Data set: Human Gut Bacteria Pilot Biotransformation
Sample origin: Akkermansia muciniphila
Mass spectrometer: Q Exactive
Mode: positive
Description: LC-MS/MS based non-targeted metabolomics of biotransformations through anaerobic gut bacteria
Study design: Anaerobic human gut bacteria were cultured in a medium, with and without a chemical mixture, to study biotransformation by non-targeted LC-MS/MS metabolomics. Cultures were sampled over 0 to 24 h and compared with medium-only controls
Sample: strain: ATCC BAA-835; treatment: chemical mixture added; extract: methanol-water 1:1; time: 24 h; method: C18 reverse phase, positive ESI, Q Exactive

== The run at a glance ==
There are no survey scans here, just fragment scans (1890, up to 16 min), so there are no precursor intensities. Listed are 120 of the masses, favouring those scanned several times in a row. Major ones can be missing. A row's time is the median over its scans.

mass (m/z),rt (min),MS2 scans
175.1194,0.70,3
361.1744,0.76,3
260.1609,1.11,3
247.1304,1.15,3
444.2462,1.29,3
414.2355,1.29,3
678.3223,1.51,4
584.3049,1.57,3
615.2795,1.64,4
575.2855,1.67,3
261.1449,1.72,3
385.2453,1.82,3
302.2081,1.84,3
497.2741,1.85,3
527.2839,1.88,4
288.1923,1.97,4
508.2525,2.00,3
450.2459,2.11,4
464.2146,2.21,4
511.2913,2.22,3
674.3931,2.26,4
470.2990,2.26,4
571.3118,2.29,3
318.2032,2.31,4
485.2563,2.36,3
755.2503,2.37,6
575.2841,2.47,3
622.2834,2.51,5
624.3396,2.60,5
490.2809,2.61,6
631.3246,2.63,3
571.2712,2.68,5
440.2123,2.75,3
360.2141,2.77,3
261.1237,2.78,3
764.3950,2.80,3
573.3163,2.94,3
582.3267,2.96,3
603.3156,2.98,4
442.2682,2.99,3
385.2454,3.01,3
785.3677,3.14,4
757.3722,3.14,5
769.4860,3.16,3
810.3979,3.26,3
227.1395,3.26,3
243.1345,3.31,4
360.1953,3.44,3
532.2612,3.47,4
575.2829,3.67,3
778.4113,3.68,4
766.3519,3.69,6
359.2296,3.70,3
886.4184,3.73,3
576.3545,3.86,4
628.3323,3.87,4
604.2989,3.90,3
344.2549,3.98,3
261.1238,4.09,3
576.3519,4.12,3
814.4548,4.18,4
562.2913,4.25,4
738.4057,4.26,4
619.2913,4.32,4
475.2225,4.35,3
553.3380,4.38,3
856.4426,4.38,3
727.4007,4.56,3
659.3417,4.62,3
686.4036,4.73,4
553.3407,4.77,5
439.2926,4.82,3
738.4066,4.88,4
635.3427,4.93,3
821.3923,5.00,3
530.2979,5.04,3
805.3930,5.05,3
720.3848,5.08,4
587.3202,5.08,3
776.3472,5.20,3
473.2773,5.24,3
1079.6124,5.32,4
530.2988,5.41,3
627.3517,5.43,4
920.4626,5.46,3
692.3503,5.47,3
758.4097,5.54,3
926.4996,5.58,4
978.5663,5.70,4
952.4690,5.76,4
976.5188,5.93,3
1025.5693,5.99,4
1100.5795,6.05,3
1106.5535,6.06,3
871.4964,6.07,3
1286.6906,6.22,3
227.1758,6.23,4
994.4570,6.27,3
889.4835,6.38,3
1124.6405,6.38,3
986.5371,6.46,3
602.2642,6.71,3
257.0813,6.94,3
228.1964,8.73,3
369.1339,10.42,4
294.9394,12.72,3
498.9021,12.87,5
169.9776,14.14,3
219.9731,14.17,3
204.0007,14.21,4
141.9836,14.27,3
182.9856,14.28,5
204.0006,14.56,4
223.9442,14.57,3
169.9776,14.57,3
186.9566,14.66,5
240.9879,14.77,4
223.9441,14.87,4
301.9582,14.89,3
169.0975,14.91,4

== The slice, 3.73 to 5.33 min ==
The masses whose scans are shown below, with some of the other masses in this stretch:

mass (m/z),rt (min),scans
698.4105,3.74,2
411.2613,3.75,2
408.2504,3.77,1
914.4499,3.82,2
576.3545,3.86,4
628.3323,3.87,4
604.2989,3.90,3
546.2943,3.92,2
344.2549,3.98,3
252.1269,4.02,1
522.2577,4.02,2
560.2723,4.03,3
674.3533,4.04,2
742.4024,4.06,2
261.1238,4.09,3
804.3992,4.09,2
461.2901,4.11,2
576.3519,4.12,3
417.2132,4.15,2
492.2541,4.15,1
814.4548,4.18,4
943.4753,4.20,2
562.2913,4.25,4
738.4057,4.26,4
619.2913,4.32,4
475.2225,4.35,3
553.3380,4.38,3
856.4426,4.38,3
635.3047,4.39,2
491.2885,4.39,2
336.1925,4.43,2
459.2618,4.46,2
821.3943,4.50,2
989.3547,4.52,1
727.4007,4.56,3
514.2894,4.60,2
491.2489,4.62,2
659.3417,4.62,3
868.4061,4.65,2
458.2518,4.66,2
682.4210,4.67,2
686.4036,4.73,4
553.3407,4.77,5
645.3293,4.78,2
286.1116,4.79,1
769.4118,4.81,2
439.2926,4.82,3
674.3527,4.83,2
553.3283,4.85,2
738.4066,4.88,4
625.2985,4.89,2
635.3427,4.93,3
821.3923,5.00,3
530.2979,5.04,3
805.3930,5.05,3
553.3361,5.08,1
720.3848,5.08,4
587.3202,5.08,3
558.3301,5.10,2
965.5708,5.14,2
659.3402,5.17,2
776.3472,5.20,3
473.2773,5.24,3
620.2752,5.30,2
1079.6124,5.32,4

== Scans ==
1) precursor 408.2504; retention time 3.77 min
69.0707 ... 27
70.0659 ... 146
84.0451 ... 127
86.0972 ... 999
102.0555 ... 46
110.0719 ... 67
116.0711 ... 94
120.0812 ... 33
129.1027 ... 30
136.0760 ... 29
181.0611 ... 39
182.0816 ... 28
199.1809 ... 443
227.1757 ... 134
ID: Tentatively Leu-Ile-Tyr, CCC(C)C(NC(=O)C(N)CC(C)C)C(=O)NC(Cc1ccc(O)cc1)C(=O)O or a related isomer (C21H33N3O5, [M+H]+). (p = 0.52). Class: Polypeptides.
Peak assignments:
  227.1757 = C12H23N2O2+ (loss of C9H11NO3)
  199.1809 = C11H23N2O+
  116.0711 = C5H10NO2+
  110.0719 = C5H8N3+
  102.0555 = C4H8NO2+
  86.0972 = C5H12N+
  84.0451 = C4H6NO+
  70.0659 = C4H8N+
Chance of each structure for C21H33N3O5 [M+H]+:
  Leu-Ile-Tyr, CCC(C)C(NC(=O)C(N)CC(C)C)C(=O)NC(Cc1ccc(O)cc1)C(=O)O: 0.05
  Leu-Leu-Tyr, CC(C)CC(N)C(=O)NC(CC(C)C)C(=O)NC(Cc1ccc(O)cc1)C(=O)O: 0.05
  Ile-Ile-Tyr, CCC(C)C(N)C(=O)NC(C(=O)NC(Cc1ccc(O)cc1)C(=O)O)C(C)CC: 0.03
  Ile-Leu-Tyr, CCC(C)C(N)C(=O)NC(CC(C)C)C(=O)NC(Cc1ccc(O)cc1)C(=O)O: 0.03
  something else: 0.84

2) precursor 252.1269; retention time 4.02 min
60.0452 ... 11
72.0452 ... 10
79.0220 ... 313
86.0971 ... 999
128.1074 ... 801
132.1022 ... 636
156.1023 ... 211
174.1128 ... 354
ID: Ranked ion formulas (unconfirmed): C10H22NO4S+ 0.85. If C10H22NO4S+: fragments: 174.1128 C8H16NO3+, 156.1023 C8H14NO2+, 132.1022 C6H14NO2+, 128.1074 C7H14NO+, 86.0971 C5H12N+, 79.0220 C2H7OS+.

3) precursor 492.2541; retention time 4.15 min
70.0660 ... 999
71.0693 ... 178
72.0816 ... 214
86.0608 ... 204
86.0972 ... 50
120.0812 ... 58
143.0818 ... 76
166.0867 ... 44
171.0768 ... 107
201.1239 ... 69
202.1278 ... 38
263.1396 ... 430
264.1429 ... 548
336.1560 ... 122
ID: Ion formula probably C24H35N4O7+. What was isolated is the M+1 isotope of that ion. (p = 0.71)

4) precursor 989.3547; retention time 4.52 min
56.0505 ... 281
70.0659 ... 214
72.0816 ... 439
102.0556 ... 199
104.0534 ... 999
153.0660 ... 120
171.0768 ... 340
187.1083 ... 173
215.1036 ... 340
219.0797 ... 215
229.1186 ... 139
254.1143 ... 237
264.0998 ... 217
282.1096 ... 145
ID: Low-mass fragments fit 171.0768 C7H11N2O3+, 153.0660 C7H9N2O2+, 102.0556 C4H8NO2+.

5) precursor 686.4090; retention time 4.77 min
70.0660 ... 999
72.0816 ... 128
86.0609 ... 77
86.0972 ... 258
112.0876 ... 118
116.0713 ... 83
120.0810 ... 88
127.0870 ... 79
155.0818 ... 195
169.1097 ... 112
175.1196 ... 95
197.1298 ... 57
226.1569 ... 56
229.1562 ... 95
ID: Ion formula probably C31H56N7O10+. The call may need more than this one scan. (p = 0.58).
Peak assignments:
  229.1562 = C11H21N2O3+
  197.1298 = C10H17N2O2+
  175.1196 = C6H15N4O2+
  169.1097 = C7H13N4O+
  155.0818 = C7H11N2O2+
  127.0870 = C6H11N2O+
  120.0810 = C8H10N+
  116.0713 = C5H10NO2+
  112.0876 = C5H10N3+
  86.0972 = C5H12N+
  86.0609 = C4H8NO+
  72.0816 = C4H10N+
  70.0660 = C4H8N+

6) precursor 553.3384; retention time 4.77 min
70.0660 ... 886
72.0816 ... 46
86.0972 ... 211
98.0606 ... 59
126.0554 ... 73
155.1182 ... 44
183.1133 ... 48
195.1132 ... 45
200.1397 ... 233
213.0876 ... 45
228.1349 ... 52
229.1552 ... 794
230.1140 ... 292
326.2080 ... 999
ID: Low-mass fragments fit 126.0554 C6H8NO2+, 98.0606 C5H8NO+.

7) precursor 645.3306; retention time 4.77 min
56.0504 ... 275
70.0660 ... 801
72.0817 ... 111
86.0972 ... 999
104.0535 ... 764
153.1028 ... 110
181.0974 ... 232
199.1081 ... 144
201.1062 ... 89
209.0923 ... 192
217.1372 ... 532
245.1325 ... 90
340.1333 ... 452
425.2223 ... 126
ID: Ion formula probably C28H49N6O9S+. (p = 0.59).
Peak assignments:
  217.1372 = C10H21N2OS+
  209.0923 = C10H13N2O3+
  201.1062 = C9H17N2OS+
  199.1081 = C9H15N2O3+
  181.0974 = C9H13N2O2+
  153.1028 = C8H13N2O+
  104.0535 = C4H10NS+
  86.0972 = C5H12N+
  72.0817 = C4H10N+
  70.0660 = C4H8N+
  56.0504 = C3H6N+
Chance of each structure for C28H48N6O9S [M+H]+:
  CCC(C)C(NC(=O)C(CCSC)NC(=O)C1CCCN1C(=O)C(N)CCC(=O)O)C(=O)NCC(=O)NC(C(=O)O)C(C)C: 0.19
  something else: 0.81

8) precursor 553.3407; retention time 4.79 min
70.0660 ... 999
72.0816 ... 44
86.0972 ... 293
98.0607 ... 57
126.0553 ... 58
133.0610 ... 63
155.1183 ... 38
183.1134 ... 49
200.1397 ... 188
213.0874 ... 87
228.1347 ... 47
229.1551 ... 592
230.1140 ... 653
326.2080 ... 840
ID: Low-mass fragments fit 126.0553 C6H8NO2+, 98.0607 C5H8NO+, 86.0972 C5H12N+. Possible markers: 86.0972 (leucine or isoleucine immonium).

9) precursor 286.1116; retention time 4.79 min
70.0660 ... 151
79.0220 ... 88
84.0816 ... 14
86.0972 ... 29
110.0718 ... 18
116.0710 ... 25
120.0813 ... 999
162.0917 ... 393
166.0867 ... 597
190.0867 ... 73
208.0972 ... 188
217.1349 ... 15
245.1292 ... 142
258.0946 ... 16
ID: Ranked ion formulas (unconfirmed): C13H20NO4S+ 0.64. The first would be C13H19NO4S as [M+H]+. If C13H20NO4S+: fragment formulas: 208.0972 C11H14NO3+, 190.0867 C11H12NO2+, 166.0867 C9H12NO2+, 162.0917 C10H12NO+, 120.0813 C8H10N+, 79.0220 C2H7OS+, 70.0660 C4H8N+.

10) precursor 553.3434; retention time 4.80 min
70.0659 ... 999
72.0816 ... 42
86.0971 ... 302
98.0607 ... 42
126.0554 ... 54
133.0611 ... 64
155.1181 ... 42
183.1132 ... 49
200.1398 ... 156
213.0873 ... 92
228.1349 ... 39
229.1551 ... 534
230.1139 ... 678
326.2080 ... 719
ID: Low-mass fragments fit 126.0554 C6H8NO2+, 86.0971 C5H12N+. Possible markers: 86.0971 (leucine or isoleucine immonium).

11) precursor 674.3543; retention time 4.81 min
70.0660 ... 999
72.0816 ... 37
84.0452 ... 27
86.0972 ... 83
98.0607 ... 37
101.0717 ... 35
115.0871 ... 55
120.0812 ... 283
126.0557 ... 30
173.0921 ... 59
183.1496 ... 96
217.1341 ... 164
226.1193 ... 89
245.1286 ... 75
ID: Tentatively CC(C)C(NC(=O)C(CO)NC(=O)C(CCC(N)=O)NC(=O)C1CCCN1C(=O)C1CCCN1C(=O)C(N)Cc1ccccc1)C(=O)O or a related isomer (C32H47N7O9, [M+H]+). (p = 0.69). Class: Polypeptides.
Peak assignments:
  245.1286 = C14H17N2O2+
  226.1193 = C10H16N3O3+
  217.1341 = C13H17N2O+
  183.1496 = C10H19N2O+
  173.0921 = C7H13N2O3+
  120.0812 = C8H10N+
  115.0871 = C5H11N2O+
  86.0972 = C5H12N+
  70.0660 = C4H8N+

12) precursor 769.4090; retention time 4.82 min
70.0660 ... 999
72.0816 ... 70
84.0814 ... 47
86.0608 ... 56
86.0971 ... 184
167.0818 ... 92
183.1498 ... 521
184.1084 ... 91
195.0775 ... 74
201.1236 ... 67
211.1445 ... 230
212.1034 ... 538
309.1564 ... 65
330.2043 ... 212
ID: Ion C34H57N8O12+, likely [M+H]+ of C34H56N8O12; structure open. (p = 0.80).
Peak assignments:
  330.2043 = C16H24N7O+
  309.1564 = C14H21N4O4+
  212.1034 = C9H14N3O3+
  211.1445 = C11H19N2O2+
  201.1236 = C9H17N2O3+
  195.0775 = C9H11N2O3+
  184.1084 = C8H14N3O2+
  183.1498 = C10H19N2O+
  167.0818 = C8H11N2O2+
  86.0971 = C5H12N+
  86.0608 = C4H8NO+
  84.0814 = C5H10N+
  72.0816 = C4H10N+
  70.0660 = C4H8N+

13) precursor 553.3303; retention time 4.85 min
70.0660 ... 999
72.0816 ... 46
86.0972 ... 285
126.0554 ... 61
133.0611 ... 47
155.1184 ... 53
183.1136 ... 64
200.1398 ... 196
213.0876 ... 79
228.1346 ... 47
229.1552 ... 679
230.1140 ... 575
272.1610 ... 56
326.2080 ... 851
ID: Low-mass fragments fit 155.1184 C8H15N2O+, 126.0554 C6H8NO2+, 86.0972 C5H12N+. Possible markers: 86.0972 (leucine or isoleucine immonium).

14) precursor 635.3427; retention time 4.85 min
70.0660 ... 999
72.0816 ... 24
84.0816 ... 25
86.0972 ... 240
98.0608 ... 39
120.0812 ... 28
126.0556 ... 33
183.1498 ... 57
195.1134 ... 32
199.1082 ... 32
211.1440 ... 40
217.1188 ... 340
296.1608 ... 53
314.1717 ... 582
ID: Ion formula probably C30H47N6O9+. (p = 0.89).
Peak assignments:
  314.1717 = C14H24N3O5+
  296.1608 = C14H22N3O4+
  217.1188 = C9H17N2O4+
  183.1498 = C10H19N2O+
  86.0972 = C5H12N+
  70.0660 = C4H8N+

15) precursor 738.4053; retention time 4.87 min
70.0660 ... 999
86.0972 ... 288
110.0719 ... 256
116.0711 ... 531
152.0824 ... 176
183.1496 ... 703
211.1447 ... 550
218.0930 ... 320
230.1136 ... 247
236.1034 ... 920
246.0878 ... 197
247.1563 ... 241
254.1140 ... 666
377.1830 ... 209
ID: Ion C34H56N7O11+, likely [M+H]+ of C34H55N7O11; structure open. This scan alone may not settle the call. (p = 0.71).
Peak assignments:
  377.1830 = C18H25N4O5+
  254.1140 = C11H16N3O4+
  247.1563 = C13H19N4O+
  246.0878 = C12H12N3O3+
  236.1034 = C11H14N3O3+
  230.1136 = C9H16N3O4+
  218.0930 = C11H12N3O2+
  211.1447 = C11H19N2O2+
  183.1496 = C10H19N2O+
  152.0824 = C7H10N3O+
  116.0711 = C5H10NO2+
  110.0719 = C5H8N3+
  86.0972 = C5H12N+
  70.0660 = C4H8N+

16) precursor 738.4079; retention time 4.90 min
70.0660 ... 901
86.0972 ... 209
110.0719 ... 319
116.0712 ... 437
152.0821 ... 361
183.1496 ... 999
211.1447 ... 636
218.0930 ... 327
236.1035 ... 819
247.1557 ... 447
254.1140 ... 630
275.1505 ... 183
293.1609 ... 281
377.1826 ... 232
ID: Ion C34H56N7O11+, likely [M+H]+ of C34H55N7O11; structure open. (p = 0.76).
Peak assignments:
  254.1140 = C11H16N3O4+
  247.1557 = C13H19N4O+
  236.1035 = C11H14N3O3+
  218.0930 = C11H12N3O2+
  211.1447 = C11H19N2O2+
  183.1496 = C10H19N2O+
  152.0821 = C7H10N3O+
  116.0712 = C5H10NO2+
  110.0719 = C5H8N3+
  86.0972 = C5H12N+
  70.0660 = C4H8N+
Chance of each structure for C34H55N7O11 [M+H]+:
  CC(C)CC(NC(=O)C1CCCN1C(=O)C(CC(C)C)NC(=O)C(Cc1cnc[nH]1)NCC(=O)C(O)C(O)C(O)CO)C(=O)N1CCCC1C(=O)O (in silico): 0.13
  something else: 0.87

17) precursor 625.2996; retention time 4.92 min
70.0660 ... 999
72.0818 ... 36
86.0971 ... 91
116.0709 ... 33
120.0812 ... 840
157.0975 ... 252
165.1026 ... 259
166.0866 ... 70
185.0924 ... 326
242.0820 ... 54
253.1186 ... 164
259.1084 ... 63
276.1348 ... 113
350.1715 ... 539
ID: Tentatively NC(=O)CCC(NC(=O)C(N)Cc1ccccc1)C(=O)N1CCCC1C(=O)NC(CO)C(=O)NC(Cc1ccccc1)C(=O)O or a related isomer (C31H40N6O8, [M+H]+). (p = 0.62). Class: Carboxylic acids and derivatives.
Peak assignments:
  350.1715 = C17H24N3O5+
  276.1348 = C14H18N3O3+
  259.1084 = C14H15N2O3+
  253.1186 = C12H17N2O4+
  242.0820 = C14H12NO3+
  185.0924 = C8H13N2O3+
  166.0866 = C9H12NO2+
  165.1026 = C9H13N2O+
  157.0975 = C7H13N2O2+
  120.0812 = C8H10N+
  86.0971 = C5H12N+
  70.0660 = C4H8N+

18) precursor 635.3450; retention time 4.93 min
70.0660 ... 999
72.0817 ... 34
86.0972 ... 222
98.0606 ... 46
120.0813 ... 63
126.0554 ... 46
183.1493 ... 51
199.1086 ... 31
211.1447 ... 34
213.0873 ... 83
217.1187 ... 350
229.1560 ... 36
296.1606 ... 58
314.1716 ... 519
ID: Low-mass fragments fit 120.0813 C8H10N+, 86.0972 C5H12N+. Possible markers: 86.0972 (leucine or isoleucine immonium).

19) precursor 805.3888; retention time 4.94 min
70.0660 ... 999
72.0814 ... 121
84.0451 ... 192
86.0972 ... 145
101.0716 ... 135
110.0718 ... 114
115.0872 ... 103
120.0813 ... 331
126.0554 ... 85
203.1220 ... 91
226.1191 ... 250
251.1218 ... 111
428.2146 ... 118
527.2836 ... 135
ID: Low-mass fragments fit 126.0554 C6H8NO2+, 120.0813 C8H10N+, 115.0872 C5H11N2O+, 110.0718 C5H8N3+, 101.0716 C4H9N2O+, 84.0451 C4H6NO+, 72.0814 C4H10N+. Possible markers: 120.0813 (phenylalanine immonium), 84.0451 (glutamate or glutamine fragment).

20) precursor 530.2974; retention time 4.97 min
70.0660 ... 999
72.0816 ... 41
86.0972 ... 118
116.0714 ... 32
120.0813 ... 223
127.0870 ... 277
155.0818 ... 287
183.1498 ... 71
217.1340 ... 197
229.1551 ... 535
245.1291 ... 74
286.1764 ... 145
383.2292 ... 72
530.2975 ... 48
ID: Tentatively CCC(C)C(NC(=O)C1CCCN1C(=O)CNC(=O)C1CCCN1C(=O)C(N)Cc1ccccc1)C(=O)O or a related isomer (C27H39N5O6, [M+H]+). (p = 0.53). Class: Polypeptides.
Peak assignments:
  530.2975 = precursor
  383.2292 = C18H31N4O5+ (loss of C9H9NO)
  286.1764 = C13H24N3O4+
  245.1291 = C14H17N2O2+
  229.1551 = C11H21N2O3+
  217.1340 = C13H17N2O+
  183.1498 = C10H19N2O+
  155.0818 = C7H11N2O2+
  127.0870 = C6H11N2O+
  120.0813 = C8H10N+
  86.0972 = C5H12N+
  72.0816 = C4H10N+
  70.0660 = C4H8N+
Chance of each structure for C27H39N5O6 [M+H]+:
  CCC(C)C(NC(=O)C1CCCN1C(=O)CNC(=O)C1CCCN1C(=O)C(N)Cc1ccccc1)C(=O)O: 0.40
  CC(C)CC(NC(=O)C1CCCN1C(=O)CNC(=O)C1CCCN1C(=O)C(N)Cc1ccccc1)C(=O)O (in silico): 0.04
  something else: 0.56

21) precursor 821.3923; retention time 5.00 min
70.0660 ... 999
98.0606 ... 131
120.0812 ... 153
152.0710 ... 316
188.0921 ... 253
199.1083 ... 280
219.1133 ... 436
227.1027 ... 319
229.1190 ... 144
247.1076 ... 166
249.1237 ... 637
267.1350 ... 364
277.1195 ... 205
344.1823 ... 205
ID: Low-mass fragments fit 152.0710 C8H10NO2+, 120.0812 C8H10N+, 98.0606 C5H8NO+. Possible markers: 120.0812 (phenylalanine immonium).

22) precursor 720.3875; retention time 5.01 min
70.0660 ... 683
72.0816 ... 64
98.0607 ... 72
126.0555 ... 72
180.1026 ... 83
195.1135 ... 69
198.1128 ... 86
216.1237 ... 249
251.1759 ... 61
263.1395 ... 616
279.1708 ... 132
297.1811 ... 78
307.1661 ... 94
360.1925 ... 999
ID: Low-mass fragments fit 126.0555 C6H8NO2+, 98.0607 C5H8NO+.

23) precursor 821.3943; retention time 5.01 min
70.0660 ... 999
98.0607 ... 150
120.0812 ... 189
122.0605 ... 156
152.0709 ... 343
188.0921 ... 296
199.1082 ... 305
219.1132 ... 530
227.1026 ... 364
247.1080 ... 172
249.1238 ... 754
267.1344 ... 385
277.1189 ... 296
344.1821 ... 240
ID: Low-mass fragments fit 152.0709 C8H10NO2+, 122.0605 C7H8NO+, 120.0812 C8H10N+, 98.0607 C5H8NO+. Possible markers: 120.0812 (phenylalanine immonium).

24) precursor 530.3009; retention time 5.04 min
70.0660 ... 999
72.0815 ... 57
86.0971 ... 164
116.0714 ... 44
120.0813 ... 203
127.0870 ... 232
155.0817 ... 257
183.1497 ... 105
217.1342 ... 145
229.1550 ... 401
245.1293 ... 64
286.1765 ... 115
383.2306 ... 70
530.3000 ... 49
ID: Tentatively CCC(C)C(NC(=O)C1CCCN1C(=O)CNC(=O)C1CCCN1C(=O)C(N)Cc1ccccc1)C(=O)O or a related isomer (C27H39N5O6, [M+H]+). (p = 0.53). Class: Polypeptides.
Peak assignments:
  530.3000 = precursor
  383.2306 = C18H31N4O5+ (loss of C9H9NO)
  286.1765 = C13H24N3O4+
  245.1293 = C14H17N2O2+
  229.1550 = C11H21N2O3+
  217.1342 = C13H17N2O+
  183.1497 = C10H19N2O+
  155.0817 = C7H11N2O2+
  127.0870 = C6H11N2O+
  120.0813 = C8H10N+
  116.0714 = C5H10NO2+
  86.0971 = C5H12N+
  72.0815 = C4H10N+
  70.0660 = C4H8N+
Chance of each structure for C27H39N5O6 [M+H]+:
  CCC(C)C(NC(=O)C1CCCN1C(=O)CNC(=O)C1CCCN1C(=O)C(N)Cc1ccccc1)C(=O)O: 0.40
  CC(C)CC(NC(=O)C1CCCN1C(=O)CNC(=O)C1CCCN1C(=O)C(N)Cc1ccccc1)C(=O)O (in silico): 0.04
  something else: 0.56

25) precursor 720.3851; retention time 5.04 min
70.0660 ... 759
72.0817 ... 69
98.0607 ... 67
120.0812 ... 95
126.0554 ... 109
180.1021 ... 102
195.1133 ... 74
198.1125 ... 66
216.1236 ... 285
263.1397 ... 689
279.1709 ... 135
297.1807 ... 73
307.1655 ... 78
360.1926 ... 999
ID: Low-mass fragments fit 126.0554 C6H8NO2+, 120.0812 C8H10N+, 98.0607 C5H8NO+.

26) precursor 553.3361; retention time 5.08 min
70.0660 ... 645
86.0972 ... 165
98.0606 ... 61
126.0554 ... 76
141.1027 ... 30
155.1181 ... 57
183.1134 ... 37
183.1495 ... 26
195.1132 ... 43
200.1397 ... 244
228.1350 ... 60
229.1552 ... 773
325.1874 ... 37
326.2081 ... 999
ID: Tentatively CCC(C)C(NC(=O)C(N)CC(N)=O)C(=O)N1CCCC1C(=O)N1CCCC1C(=O)NC(CC(C)C)C(=O)O or a related isomer (C26H44N6O7, [M+H]+). (p = 0.52). Class: Polypeptides. This scan alone may not settle the call.
Peak assignments:
  326.2081 = C16H28N3O4+
  229.1552 = C11H21N2O3+
  228.1350 = C10H18N3O3+
  200.1397 = C9H18N3O2+
  195.1132 = C10H15N2O2+
  155.1181 = C8H15N2O+
  126.0554 = C6H8NO2+
  98.0606 = C5H8NO+
  86.0972 = C5H12N+
  70.0660 = C4H8N+

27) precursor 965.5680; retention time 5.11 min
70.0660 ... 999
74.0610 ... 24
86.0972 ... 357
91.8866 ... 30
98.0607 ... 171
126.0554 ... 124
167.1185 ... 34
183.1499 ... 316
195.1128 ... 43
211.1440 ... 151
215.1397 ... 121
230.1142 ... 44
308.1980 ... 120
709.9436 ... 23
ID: Ion formula probably C45H77N10O13+. (p = 0.61).
Peak assignments:
  308.1980 = C16H26N3O3+
  230.1142 = C9H16N3O4+
  215.1397 = C10H19N2O3+
  211.1440 = C11H19N2O2+
  195.1128 = C10H15N2O2+
  183.1499 = C10H19N2O+
  126.0554 = C6H8NO2+
  98.0607 = C5H8NO+
  86.0972 = C5H12N+
  70.0660 = C4H8N+
Chance of each structure for C45H76N10O13 [M+H]+:
  CCC(C)C(N)C(=O)N1CCCC1C(=O)N1CCCC1C(=O)NC(CC(C)C)C(=O)NC(C(=O)NC(CCC(N)=O)C(=O)NC(C(=O)N1CCCC1C(=O)NC(C(=O)O)C(C)C)C(C)O)C(C)O: 0.12
  something else: 0.88

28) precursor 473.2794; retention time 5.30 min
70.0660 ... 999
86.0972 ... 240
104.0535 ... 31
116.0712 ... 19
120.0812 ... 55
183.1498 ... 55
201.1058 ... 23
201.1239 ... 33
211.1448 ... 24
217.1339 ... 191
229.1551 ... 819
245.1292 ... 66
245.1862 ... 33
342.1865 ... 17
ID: Low-mass fragments fit 120.0812 C8H10N+, 86.0972 C5H12N+. Possible markers: 86.0972 (leucine or isoleucine immonium).

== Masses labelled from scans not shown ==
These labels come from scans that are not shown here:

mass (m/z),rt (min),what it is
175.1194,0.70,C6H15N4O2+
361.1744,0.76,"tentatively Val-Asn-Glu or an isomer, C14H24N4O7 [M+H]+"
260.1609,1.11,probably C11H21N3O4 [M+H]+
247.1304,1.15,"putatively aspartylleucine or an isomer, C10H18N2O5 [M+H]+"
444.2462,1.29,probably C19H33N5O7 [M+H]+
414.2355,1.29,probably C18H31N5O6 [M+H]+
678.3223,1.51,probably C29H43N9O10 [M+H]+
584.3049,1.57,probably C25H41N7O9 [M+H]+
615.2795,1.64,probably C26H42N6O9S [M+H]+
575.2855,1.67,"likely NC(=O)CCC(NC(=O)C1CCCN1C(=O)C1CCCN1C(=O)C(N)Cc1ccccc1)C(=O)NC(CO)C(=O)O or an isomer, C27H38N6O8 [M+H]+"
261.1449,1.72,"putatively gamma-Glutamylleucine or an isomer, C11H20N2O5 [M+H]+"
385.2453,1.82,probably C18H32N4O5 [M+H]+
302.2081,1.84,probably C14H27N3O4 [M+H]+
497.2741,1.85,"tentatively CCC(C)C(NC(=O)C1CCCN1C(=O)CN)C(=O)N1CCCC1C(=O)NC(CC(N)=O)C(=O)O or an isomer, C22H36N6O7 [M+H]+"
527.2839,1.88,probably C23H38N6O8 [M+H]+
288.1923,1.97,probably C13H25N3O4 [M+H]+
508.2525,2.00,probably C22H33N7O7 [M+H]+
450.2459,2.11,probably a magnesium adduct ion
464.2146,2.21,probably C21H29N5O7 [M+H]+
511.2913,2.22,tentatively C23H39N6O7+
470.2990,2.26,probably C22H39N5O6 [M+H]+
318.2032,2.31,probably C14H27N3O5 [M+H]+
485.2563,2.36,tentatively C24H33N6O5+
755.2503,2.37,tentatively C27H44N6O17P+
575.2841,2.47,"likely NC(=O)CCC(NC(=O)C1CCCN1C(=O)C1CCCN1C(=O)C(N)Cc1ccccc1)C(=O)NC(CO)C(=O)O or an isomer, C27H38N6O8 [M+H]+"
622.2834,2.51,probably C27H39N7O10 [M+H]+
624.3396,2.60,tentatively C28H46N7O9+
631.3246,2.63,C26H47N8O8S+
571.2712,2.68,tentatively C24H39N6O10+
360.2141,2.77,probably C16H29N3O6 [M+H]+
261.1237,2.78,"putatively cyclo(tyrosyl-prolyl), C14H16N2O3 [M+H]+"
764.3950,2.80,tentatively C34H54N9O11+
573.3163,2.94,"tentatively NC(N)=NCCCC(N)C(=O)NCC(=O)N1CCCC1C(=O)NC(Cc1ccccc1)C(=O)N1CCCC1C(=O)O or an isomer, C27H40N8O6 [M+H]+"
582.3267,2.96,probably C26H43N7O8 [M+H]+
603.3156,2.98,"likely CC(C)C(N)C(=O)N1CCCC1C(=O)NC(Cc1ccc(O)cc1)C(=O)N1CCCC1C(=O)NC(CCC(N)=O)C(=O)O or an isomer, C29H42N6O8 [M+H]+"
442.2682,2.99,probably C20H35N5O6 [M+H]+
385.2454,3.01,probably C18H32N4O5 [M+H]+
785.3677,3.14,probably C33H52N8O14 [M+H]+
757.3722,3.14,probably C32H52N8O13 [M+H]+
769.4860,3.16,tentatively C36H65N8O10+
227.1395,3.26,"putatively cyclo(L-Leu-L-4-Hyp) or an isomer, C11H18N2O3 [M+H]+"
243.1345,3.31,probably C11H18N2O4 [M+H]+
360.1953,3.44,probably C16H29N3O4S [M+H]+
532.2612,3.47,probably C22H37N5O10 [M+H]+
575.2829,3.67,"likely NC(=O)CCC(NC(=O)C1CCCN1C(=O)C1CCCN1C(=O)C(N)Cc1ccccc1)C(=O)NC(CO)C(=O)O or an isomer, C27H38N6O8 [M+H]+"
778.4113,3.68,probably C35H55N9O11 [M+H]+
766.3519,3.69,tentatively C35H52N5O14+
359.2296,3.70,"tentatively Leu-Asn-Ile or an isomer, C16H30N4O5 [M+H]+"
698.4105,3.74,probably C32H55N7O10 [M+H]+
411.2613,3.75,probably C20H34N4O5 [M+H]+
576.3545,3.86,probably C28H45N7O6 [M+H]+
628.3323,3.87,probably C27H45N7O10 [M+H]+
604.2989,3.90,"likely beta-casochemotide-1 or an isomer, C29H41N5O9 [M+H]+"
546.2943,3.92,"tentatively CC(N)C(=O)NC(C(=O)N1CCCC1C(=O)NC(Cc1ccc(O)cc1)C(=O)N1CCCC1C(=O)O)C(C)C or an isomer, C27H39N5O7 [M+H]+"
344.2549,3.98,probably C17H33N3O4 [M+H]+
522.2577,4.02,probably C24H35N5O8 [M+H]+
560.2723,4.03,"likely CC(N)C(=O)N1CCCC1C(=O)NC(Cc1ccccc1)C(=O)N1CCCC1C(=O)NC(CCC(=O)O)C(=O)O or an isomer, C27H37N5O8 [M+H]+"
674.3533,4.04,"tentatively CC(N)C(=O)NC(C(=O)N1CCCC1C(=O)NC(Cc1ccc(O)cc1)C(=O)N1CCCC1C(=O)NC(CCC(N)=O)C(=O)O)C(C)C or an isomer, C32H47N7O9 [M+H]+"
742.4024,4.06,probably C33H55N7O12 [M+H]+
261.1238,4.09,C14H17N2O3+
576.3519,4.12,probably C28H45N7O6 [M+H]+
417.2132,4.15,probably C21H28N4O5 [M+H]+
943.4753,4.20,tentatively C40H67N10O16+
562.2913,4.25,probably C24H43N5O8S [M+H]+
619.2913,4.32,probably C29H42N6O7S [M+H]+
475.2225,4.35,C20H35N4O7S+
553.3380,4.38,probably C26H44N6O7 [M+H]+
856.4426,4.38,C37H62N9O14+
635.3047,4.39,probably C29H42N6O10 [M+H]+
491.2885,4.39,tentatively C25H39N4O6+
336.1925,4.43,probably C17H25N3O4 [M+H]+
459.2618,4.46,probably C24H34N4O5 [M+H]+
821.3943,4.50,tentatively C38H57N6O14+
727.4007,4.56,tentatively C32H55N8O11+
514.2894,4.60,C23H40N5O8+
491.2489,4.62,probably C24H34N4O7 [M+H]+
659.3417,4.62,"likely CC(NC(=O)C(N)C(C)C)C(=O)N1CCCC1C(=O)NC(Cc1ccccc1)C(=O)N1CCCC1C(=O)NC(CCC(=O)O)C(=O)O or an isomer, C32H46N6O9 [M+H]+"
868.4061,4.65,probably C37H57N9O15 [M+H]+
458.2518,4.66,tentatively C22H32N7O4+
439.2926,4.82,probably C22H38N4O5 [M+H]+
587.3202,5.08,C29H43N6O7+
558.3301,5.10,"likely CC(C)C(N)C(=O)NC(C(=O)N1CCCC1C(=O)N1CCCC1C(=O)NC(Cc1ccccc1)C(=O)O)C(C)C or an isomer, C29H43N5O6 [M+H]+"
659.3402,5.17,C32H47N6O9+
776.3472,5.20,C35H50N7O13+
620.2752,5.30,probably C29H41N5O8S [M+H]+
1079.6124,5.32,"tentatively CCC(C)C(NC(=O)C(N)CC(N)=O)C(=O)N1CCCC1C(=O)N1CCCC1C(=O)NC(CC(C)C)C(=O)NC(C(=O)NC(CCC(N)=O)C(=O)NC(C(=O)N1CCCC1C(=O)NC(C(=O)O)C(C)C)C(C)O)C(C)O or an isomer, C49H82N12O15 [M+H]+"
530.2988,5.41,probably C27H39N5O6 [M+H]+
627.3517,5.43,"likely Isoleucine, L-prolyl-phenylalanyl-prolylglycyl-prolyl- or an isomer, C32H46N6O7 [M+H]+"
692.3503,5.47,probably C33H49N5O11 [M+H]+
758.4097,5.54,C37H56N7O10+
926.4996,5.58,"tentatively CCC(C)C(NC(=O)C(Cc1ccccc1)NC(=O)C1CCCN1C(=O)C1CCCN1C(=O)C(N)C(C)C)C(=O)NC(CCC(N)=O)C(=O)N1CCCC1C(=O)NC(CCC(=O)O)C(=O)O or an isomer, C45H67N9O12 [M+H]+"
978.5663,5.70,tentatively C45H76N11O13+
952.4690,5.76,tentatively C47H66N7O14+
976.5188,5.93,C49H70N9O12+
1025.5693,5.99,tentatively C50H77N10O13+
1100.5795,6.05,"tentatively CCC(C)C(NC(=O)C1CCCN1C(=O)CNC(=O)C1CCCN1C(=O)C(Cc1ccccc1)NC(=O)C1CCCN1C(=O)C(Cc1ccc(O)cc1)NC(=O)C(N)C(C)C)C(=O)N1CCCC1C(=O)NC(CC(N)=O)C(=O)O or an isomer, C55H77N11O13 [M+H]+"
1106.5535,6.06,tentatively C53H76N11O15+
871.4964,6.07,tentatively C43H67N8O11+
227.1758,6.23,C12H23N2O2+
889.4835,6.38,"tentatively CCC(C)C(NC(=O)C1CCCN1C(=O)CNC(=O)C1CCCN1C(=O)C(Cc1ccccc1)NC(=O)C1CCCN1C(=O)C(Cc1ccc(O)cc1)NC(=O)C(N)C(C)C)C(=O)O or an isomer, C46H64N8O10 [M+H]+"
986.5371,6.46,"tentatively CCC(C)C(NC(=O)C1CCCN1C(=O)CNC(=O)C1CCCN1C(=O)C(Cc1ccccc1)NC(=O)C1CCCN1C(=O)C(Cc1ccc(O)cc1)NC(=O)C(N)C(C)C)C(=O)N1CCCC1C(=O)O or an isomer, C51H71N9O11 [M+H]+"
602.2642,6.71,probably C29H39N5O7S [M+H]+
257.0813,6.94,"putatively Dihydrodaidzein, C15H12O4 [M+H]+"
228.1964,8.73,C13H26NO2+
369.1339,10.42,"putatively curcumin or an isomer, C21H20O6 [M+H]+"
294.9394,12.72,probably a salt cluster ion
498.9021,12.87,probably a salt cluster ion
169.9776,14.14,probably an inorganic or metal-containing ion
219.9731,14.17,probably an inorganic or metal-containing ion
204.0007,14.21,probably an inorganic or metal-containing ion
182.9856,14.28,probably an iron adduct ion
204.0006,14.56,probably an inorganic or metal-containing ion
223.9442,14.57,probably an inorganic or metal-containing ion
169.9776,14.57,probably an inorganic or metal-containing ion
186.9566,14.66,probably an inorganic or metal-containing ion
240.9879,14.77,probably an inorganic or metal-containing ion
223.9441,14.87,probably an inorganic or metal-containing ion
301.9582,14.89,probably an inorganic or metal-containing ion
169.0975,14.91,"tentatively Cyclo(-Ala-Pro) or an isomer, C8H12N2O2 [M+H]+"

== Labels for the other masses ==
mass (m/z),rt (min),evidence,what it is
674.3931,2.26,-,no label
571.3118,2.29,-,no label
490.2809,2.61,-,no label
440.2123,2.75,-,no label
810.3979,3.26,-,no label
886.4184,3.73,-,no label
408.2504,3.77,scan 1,"tentatively Leu-Ile-Tyr or an isomer, C21H33N3O5 [M+H]+"
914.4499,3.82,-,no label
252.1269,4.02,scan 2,no label
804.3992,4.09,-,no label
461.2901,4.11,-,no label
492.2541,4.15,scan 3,perhaps an isotope peak of C24H35N4O7+
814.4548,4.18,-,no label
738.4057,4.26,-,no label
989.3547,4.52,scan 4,no label
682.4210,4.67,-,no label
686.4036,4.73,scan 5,tentatively C31H56N7O10+
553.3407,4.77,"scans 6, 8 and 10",no label
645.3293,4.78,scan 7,tentatively C28H49N6O9S+
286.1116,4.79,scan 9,no label
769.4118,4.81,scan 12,probably C34H56N8O12 [M+H]+
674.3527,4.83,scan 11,"tentatively CC(C)C(NC(=O)C(CO)NC(=O)C(CCC(N)=O)NC(=O)C1CCCN1C(=O)C1CCCN1C(=O)C(N)Cc1ccccc1)C(=O)O or an isomer, C32H47N7O9 [M+H]+"
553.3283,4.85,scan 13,no label
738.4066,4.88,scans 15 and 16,probably C34H55N7O11 [M+H]+
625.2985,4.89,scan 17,"tentatively NC(=O)CCC(NC(=O)C(N)Cc1ccccc1)C(=O)N1CCCC1C(=O)NC(CO)C(=O)NC(Cc1ccccc1)C(=O)O or an isomer, C31H40N6O8 [M+H]+"
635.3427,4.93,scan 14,tentatively C30H47N6O9+
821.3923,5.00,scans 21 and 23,no label
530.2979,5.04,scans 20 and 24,"tentatively CCC(C)C(NC(=O)C1CCCN1C(=O)CNC(=O)C1CCCN1C(=O)C(N)Cc1ccccc1)C(=O)O or an isomer, C27H39N5O6 [M+H]+"
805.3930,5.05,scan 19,no label
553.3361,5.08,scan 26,"tentatively CCC(C)C(NC(=O)C(N)CC(N)=O)C(=O)N1CCCC1C(=O)N1CCCC1C(=O)NC(CC(C)C)C(=O)O or an isomer, C26H44N6O7 [M+H]+"
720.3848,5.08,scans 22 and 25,no label
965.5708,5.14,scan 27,tentatively C45H77N10O13+
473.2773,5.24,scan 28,no label
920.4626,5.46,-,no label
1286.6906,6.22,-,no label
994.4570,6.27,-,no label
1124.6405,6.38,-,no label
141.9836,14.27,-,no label